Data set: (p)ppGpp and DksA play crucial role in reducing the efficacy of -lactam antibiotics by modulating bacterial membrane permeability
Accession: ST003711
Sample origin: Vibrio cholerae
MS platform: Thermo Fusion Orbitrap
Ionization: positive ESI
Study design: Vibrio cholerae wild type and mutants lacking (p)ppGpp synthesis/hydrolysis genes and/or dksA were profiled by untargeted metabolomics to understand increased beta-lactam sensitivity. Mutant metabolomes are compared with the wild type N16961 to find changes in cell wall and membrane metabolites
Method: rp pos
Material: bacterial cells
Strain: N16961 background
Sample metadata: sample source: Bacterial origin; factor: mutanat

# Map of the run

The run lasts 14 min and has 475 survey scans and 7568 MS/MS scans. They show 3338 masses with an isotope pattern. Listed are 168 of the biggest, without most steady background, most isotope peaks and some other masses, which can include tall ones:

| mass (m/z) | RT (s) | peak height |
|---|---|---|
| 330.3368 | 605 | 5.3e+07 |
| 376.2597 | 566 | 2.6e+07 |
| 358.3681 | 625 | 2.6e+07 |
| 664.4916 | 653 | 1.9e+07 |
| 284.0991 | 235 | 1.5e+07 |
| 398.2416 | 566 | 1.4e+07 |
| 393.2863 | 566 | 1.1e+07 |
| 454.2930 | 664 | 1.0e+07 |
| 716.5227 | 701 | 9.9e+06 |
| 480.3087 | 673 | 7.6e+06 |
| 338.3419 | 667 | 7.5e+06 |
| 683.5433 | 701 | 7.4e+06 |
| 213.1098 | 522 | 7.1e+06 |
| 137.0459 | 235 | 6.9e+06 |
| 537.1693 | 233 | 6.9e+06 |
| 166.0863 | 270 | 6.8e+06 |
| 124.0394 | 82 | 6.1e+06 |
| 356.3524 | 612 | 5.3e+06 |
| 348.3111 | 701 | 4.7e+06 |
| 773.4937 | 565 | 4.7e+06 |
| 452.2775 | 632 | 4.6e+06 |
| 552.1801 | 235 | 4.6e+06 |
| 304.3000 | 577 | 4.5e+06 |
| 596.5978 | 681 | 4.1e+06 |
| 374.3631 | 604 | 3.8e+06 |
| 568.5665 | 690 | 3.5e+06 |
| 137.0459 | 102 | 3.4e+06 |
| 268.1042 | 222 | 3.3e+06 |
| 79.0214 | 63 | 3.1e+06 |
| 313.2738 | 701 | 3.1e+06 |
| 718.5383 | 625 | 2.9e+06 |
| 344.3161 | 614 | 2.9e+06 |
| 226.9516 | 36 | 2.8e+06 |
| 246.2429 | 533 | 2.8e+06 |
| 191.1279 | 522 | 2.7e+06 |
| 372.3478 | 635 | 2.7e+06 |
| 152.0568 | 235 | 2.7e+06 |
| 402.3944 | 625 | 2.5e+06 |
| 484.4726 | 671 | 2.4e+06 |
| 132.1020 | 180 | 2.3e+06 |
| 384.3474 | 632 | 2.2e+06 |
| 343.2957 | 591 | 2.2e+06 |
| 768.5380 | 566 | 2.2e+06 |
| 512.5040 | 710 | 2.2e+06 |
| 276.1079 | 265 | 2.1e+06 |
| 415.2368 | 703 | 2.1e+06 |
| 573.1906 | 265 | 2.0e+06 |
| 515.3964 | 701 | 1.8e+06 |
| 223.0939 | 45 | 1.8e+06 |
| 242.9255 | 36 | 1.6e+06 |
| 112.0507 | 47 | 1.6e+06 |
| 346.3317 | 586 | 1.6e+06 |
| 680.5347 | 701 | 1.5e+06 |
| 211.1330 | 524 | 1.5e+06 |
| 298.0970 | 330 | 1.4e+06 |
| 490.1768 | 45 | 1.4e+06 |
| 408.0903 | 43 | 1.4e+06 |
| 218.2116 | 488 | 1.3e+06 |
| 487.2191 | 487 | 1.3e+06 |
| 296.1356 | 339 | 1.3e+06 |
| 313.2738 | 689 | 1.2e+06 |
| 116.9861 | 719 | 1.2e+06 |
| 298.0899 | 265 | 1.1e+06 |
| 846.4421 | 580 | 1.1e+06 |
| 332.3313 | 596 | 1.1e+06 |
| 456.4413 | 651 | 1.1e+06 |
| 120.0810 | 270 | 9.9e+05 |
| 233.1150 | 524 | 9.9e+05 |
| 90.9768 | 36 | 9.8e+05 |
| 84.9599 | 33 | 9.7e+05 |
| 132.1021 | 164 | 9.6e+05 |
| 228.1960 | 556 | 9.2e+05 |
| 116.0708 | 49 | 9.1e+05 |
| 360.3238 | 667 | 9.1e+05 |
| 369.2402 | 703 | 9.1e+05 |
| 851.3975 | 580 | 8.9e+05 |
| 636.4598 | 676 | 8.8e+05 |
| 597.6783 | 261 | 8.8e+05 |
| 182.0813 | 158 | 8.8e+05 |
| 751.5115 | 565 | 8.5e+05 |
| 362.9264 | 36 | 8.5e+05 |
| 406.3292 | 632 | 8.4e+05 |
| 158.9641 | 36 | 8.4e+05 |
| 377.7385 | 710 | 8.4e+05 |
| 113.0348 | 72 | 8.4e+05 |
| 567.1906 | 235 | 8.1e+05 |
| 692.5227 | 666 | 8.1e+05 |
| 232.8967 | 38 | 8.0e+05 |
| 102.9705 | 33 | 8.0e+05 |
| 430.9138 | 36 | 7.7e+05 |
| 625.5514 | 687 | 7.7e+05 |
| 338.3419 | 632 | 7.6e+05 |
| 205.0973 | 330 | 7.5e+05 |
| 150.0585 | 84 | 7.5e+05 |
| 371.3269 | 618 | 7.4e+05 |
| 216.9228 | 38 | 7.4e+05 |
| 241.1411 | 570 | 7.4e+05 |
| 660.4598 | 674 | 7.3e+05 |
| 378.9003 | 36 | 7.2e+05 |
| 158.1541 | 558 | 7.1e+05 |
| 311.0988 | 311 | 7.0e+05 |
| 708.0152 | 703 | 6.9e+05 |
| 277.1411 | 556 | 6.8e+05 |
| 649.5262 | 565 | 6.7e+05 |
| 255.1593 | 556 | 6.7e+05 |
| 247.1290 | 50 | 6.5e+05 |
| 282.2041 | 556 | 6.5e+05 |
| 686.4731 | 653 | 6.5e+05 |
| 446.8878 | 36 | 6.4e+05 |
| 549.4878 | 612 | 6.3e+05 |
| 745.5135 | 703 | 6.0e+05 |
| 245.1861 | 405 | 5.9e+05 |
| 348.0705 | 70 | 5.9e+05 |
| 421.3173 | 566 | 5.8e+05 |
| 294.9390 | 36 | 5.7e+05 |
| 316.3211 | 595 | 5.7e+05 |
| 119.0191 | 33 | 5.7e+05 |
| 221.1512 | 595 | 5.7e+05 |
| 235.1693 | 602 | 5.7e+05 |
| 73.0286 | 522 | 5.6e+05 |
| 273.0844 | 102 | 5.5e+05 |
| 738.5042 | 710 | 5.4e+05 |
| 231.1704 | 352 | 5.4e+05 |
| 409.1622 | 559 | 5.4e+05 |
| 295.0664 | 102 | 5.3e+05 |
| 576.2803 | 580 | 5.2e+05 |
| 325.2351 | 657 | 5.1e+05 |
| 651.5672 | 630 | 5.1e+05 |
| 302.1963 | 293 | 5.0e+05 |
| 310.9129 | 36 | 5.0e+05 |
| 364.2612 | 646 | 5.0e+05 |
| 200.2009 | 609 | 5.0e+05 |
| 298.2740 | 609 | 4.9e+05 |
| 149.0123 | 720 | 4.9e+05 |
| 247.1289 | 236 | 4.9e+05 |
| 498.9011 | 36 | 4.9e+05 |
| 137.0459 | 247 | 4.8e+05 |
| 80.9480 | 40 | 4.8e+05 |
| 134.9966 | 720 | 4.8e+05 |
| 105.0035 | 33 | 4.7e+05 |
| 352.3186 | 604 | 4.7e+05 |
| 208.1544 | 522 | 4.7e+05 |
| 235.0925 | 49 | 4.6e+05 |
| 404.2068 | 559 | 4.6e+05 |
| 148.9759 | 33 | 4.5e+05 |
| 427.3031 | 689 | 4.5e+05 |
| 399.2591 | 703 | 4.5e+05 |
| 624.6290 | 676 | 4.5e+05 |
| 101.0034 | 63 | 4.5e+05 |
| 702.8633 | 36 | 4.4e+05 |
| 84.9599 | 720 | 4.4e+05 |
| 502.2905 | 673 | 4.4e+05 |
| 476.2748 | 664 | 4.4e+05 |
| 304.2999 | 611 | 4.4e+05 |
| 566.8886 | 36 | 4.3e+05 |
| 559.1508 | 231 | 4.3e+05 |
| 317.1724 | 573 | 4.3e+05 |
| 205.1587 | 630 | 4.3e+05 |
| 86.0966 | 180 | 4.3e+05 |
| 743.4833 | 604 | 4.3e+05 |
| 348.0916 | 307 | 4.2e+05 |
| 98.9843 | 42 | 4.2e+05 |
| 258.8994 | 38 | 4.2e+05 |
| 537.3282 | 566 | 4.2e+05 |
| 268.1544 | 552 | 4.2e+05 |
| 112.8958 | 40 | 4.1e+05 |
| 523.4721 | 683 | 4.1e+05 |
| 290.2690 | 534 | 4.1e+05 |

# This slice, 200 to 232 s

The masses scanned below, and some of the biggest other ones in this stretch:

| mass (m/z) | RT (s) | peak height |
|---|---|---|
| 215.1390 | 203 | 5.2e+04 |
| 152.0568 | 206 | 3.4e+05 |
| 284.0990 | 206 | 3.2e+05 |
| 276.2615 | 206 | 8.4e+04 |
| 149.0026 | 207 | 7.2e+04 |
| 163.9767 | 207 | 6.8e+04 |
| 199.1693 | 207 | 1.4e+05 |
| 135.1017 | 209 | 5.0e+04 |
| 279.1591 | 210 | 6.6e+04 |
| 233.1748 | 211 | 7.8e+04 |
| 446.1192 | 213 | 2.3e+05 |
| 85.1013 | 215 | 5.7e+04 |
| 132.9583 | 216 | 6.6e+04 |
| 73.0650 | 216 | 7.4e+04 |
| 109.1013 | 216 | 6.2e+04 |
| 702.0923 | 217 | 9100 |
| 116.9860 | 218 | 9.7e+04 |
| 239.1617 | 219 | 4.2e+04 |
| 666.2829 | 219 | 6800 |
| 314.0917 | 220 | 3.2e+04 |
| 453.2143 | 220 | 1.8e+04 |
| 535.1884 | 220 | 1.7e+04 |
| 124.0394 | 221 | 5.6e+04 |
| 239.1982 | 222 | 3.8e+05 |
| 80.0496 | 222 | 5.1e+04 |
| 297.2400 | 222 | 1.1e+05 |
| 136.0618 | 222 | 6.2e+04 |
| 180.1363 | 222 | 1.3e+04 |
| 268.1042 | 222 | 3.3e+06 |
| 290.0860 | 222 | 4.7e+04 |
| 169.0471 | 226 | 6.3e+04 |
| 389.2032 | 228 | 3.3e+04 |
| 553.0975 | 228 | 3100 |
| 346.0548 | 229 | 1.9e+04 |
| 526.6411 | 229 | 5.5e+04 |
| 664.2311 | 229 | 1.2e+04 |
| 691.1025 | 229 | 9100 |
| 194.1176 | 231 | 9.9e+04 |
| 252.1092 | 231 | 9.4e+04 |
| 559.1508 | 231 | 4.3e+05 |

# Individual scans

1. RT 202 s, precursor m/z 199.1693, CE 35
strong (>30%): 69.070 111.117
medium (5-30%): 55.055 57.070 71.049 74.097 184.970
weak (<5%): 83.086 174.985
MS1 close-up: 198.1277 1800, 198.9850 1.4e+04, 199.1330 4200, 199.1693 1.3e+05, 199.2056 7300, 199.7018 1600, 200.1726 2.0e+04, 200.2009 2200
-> C12H23O2+; most likely C12H22O2 as [M+H]+. No structure assigned.
Peak assignments: 55.055 C4H7+ loss of C8H16O2 | 57.070 C4H9+ loss of C8H14O2 | 69.070 C5H9+ loss of C7H14O2 | 71.049 C4H7O+ loss of C8H16O | 83.086 C6H11+ loss of C6H12O2 | 111.117 C8H15+ loss of C4H8O2

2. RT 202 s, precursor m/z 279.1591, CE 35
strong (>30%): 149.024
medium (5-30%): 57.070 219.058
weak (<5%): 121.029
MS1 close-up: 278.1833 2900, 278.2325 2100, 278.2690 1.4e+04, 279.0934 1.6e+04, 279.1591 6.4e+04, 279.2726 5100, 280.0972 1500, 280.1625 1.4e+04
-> [M+H]+ of C16H22O4; probably Dibutyl phthalate, CCCCOC(=O)c1ccccc1C(=O)OCCCC or a near isomer.
Peak assignments: 57.070 C4H9+ | 149.024 C8H5O3+ loss of C8H18O

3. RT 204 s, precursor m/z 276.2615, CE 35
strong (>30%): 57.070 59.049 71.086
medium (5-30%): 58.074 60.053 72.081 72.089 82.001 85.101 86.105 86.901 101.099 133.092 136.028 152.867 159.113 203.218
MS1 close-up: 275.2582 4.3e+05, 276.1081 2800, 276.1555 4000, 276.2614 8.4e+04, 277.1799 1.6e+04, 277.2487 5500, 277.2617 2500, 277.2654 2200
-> C16H35O3+; most likely C16H34O3 as [M+H]+. No structure assigned. The selected precursor is its M+1 isotope peak.

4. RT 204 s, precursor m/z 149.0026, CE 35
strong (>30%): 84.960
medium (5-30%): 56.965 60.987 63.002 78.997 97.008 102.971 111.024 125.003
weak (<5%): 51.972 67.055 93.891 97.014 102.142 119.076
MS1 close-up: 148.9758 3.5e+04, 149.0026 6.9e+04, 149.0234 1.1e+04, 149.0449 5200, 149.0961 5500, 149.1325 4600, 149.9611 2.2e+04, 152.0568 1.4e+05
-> Reads as calcium adduct ion (CaC5H5N2O+).

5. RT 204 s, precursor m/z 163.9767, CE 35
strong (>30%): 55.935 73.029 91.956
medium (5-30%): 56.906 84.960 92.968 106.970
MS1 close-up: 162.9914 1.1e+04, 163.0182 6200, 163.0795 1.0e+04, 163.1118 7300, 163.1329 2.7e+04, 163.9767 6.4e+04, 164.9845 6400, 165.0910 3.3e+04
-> Reads as inorganic or metal-containing ion.

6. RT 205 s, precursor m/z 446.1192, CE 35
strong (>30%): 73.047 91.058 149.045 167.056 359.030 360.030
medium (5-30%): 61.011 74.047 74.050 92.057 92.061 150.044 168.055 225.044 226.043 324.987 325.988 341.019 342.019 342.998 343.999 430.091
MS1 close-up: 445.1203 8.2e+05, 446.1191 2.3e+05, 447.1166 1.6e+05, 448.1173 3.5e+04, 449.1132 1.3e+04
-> Reads as siloxane background ion.

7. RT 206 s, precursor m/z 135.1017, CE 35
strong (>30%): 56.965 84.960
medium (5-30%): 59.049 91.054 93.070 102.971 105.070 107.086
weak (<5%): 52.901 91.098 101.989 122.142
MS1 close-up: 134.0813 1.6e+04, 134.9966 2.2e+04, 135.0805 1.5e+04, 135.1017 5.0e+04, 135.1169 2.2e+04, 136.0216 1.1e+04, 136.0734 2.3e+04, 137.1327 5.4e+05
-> Ion formula probably C6H15O3+. Much of the strong signal is not assigned to this ion. The spectrum may be mixed.

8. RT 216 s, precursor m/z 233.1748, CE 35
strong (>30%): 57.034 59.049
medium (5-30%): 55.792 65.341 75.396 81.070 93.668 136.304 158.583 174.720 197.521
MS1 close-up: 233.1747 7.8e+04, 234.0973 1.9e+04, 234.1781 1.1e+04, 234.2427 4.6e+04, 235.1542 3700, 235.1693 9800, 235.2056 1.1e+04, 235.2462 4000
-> The ion is C12H25O4+.
Chance of each structure: C=CCOCC(C)OCC(C)OCC(C)O as [M+H]+, p=5% | Tetrapropylene glycol, CC(O)COC(C)COC(C)COC(C)CO as [M+H-H2O]+, p=5% | other, p=90%
Peak assignments: 57.034 C3H5O+ loss of C9H20O3 | 59.049 C3H7O+ loss of C9H18O3 | 81.070 C6H9+

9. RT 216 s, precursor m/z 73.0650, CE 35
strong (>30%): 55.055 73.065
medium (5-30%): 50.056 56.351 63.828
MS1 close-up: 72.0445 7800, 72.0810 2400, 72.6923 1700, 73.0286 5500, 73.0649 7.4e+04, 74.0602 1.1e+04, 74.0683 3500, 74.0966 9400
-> The ion is C4H9O+.
Chance of each structure for C4H8O [M+H]+: 2-methylpropanal, CC(C)C=O, p=14% | Butanone, CCC(C)=O, p=7% | Butanal, CCCC=O, p=4% | other, p=75%
Peak assignments: 55.055 C4H7+ loss of H2O | 73.065 precursor

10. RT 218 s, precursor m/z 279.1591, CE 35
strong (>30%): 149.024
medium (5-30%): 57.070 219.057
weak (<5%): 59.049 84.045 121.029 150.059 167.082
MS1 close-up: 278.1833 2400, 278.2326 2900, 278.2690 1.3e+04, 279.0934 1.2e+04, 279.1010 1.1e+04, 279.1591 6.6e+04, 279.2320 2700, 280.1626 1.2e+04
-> [M+H]+ of C16H22O4; probably Dibutyl phthalate, CCCCOC(=O)c1ccccc1C(=O)OCCCC or a near isomer. Class: Benzene and substituted derivatives. This scan alone may not settle the call.
Peak assignments: 57.070 C4H9+ | 121.029 C7H5O2+ loss of C9H18O2 | 149.024 C8H5O3+ loss of C8H18O

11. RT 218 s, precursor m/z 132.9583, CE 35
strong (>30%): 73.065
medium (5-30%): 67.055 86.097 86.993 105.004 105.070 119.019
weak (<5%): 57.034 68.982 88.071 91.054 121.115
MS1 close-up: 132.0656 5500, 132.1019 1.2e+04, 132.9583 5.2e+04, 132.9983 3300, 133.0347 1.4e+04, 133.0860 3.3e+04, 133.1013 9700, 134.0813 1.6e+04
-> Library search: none. Formula: undetermined. The spectrum may be mixed.

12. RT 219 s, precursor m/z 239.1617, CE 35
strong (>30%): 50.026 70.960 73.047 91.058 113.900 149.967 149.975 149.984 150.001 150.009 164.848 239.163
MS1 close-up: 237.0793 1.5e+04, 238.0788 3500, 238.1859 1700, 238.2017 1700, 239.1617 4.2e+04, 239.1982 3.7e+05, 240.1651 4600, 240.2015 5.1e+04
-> Reads as siloxane background ion. This scan alone may not settle the call. The spectrum may be mixed.

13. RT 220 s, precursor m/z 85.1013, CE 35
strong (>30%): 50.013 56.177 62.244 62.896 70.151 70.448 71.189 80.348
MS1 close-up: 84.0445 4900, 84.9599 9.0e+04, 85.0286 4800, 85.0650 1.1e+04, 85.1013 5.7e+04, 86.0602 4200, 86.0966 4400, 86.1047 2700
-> Ion formula probably C6H13+. This scan alone may not settle the call. Much of the strong signal is not assigned to this ion. The spectrum may be mixed.

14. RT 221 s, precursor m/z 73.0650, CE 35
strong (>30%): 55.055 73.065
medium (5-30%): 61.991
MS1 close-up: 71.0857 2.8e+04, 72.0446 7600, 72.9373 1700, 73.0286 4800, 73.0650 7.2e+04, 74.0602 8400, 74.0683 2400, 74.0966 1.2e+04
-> The ion is C4H9O+. This scan alone may not settle the call.
Chance of each structure for C4H8O [M+H]+: 2-methylpropanal, CC(C)C=O, p=13% | Butanone, CCC(C)=O, p=7% | Butanal, CCCC=O, p=3% | other, p=77%
Peak assignments: 55.055 C4H7+ loss of H2O | 73.065 precursor

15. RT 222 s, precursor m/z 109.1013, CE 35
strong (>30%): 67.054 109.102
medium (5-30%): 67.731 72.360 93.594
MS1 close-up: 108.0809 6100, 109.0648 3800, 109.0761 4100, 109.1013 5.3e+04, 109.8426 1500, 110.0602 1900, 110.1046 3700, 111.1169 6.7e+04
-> The ion is C8H13+. This scan alone may not settle the call.
Peak assignments: 67.054 C5H7+ loss of C3H6 | 109.102 precursor

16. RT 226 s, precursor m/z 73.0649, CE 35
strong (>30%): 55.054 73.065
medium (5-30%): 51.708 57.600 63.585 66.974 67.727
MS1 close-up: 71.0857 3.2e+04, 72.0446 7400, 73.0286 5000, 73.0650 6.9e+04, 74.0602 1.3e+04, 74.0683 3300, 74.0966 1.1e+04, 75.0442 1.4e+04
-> The ion is C4H9O+. This scan alone may not settle the call.

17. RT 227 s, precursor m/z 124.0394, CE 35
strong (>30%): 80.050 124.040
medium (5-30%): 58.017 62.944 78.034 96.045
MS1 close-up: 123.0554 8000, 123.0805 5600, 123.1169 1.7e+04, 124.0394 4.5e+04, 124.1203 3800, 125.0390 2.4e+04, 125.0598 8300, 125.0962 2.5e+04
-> Tentatively nicotinic acid, O=C(O)c1cccnc1 or a related isomer (C6H5NO2, [M+H]+).
Chance of each structure for C6H5NO2 [M+H]+: nicotinic acid, O=C(O)c1cccnc1, p=48% | Isonicotinic acid, O=C(O)c1ccncc1, p=23% | other, p=29%
Peak assignments: 78.034 C5H4N+ loss of CH2O2 | 80.050 C5H6N+ loss of CO2 | 96.045 C5H6NO+ loss of CO | 124.040 precursor

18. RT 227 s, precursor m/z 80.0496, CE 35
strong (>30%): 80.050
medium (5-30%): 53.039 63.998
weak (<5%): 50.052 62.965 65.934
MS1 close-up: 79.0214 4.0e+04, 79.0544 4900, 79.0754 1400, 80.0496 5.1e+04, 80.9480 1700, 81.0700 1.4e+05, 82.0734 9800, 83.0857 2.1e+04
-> Ion formula probably C5H6N+. Possibly formed in the source.

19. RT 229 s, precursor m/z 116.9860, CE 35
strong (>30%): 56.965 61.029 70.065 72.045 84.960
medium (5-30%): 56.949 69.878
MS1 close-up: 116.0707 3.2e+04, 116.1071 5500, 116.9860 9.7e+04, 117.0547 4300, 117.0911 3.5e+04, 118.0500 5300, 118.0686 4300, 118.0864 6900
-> Reads as inorganic or metal-containing ion. This scan alone may not settle the call.

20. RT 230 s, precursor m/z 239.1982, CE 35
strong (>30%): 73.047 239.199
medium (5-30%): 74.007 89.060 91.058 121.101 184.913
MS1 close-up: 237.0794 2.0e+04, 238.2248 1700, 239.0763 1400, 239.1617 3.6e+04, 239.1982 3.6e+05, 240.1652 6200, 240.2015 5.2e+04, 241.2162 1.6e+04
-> Reads as siloxane background ion. This scan alone may not settle the call.

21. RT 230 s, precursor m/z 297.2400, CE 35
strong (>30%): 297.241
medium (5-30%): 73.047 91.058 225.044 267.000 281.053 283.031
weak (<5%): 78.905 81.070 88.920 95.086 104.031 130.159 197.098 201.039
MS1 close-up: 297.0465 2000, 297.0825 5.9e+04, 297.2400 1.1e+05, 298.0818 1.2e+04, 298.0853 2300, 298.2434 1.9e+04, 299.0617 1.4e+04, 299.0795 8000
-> The ion is C16H34NaO3+. This ion alone may not settle the call.

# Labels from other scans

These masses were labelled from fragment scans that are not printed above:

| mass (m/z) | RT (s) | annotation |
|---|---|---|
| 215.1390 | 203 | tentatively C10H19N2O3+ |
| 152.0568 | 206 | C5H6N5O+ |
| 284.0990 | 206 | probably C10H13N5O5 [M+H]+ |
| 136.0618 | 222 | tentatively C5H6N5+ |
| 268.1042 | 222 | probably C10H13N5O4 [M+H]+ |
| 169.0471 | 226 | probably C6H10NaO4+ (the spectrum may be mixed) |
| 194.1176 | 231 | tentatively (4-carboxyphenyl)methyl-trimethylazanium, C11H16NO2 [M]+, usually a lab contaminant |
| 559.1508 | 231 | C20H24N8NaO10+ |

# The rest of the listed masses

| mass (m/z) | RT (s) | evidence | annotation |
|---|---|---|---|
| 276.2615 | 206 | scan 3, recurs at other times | perhaps an isotope peak of C16H35O3+ (perhaps background, or a peak's tail) |
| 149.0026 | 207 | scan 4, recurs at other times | probably a calcium adduct ion (perhaps background, or a peak's tail) |
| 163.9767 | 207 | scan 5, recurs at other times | probably an inorganic or metal-containing ion (perhaps background, or a peak's tail) |
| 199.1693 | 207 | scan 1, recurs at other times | probably C12H22O2 [M+H]+ (perhaps background, or a peak's tail) |
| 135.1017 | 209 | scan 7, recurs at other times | tentatively C6H15O3+ (the spectrum may be mixed) (perhaps background, or a peak's tail) |
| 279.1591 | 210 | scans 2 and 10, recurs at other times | likely Dibutyl phthalate or an isomer, C16H22O4 [M+H]+, usually a lab contaminant (perhaps background, or a peak's tail) |
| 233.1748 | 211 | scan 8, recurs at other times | C12H25O4+ (perhaps background, or a peak's tail) |
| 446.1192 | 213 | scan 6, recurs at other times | probably a siloxane background ion (perhaps background, or a peak's tail) |
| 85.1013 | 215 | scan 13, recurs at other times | tentatively C6H13+ (the spectrum may be mixed) (perhaps background, or a peak's tail) |
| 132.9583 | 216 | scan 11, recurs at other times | unlabelled (perhaps background, or a peak's tail) |
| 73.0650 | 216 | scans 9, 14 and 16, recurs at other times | C4H9O+ (perhaps background, or a peak's tail) |
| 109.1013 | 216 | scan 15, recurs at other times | probably C8H13+ (perhaps background, or a peak's tail) |
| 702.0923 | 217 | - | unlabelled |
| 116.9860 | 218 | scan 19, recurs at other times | probably an inorganic or metal-containing ion (perhaps background, or a peak's tail) |
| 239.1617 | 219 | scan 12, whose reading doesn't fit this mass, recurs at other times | unlabelled (perhaps background, or a peak's tail) |
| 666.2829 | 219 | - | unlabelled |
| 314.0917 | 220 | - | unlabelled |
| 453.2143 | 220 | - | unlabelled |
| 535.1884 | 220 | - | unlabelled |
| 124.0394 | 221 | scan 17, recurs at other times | tentatively nicotinic acid or an isomer, C6H5NO2 [M+H]+ (perhaps background, or a peak's tail) |
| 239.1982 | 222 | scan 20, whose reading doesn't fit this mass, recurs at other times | unlabelled (perhaps background, or a peak's tail) |
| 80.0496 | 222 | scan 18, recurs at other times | tentatively C5H6N+ (perhaps background, or a peak's tail) |
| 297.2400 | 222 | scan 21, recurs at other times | probably C16H34NaO3+ (perhaps background, or a peak's tail) |
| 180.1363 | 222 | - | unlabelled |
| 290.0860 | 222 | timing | probably [M+Na]+ of the molecule that gives 268.1042 (C10H13N5O4) |
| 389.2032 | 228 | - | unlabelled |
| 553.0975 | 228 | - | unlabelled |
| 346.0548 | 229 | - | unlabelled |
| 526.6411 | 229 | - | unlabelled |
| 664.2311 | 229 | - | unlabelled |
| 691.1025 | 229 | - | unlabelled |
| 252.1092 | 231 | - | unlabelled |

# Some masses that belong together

- At 222 s, 2 masses probably come from one molecule, C10H13N5O4: 268.1042 [M+H]+ and 290.0860 [M+Na]+.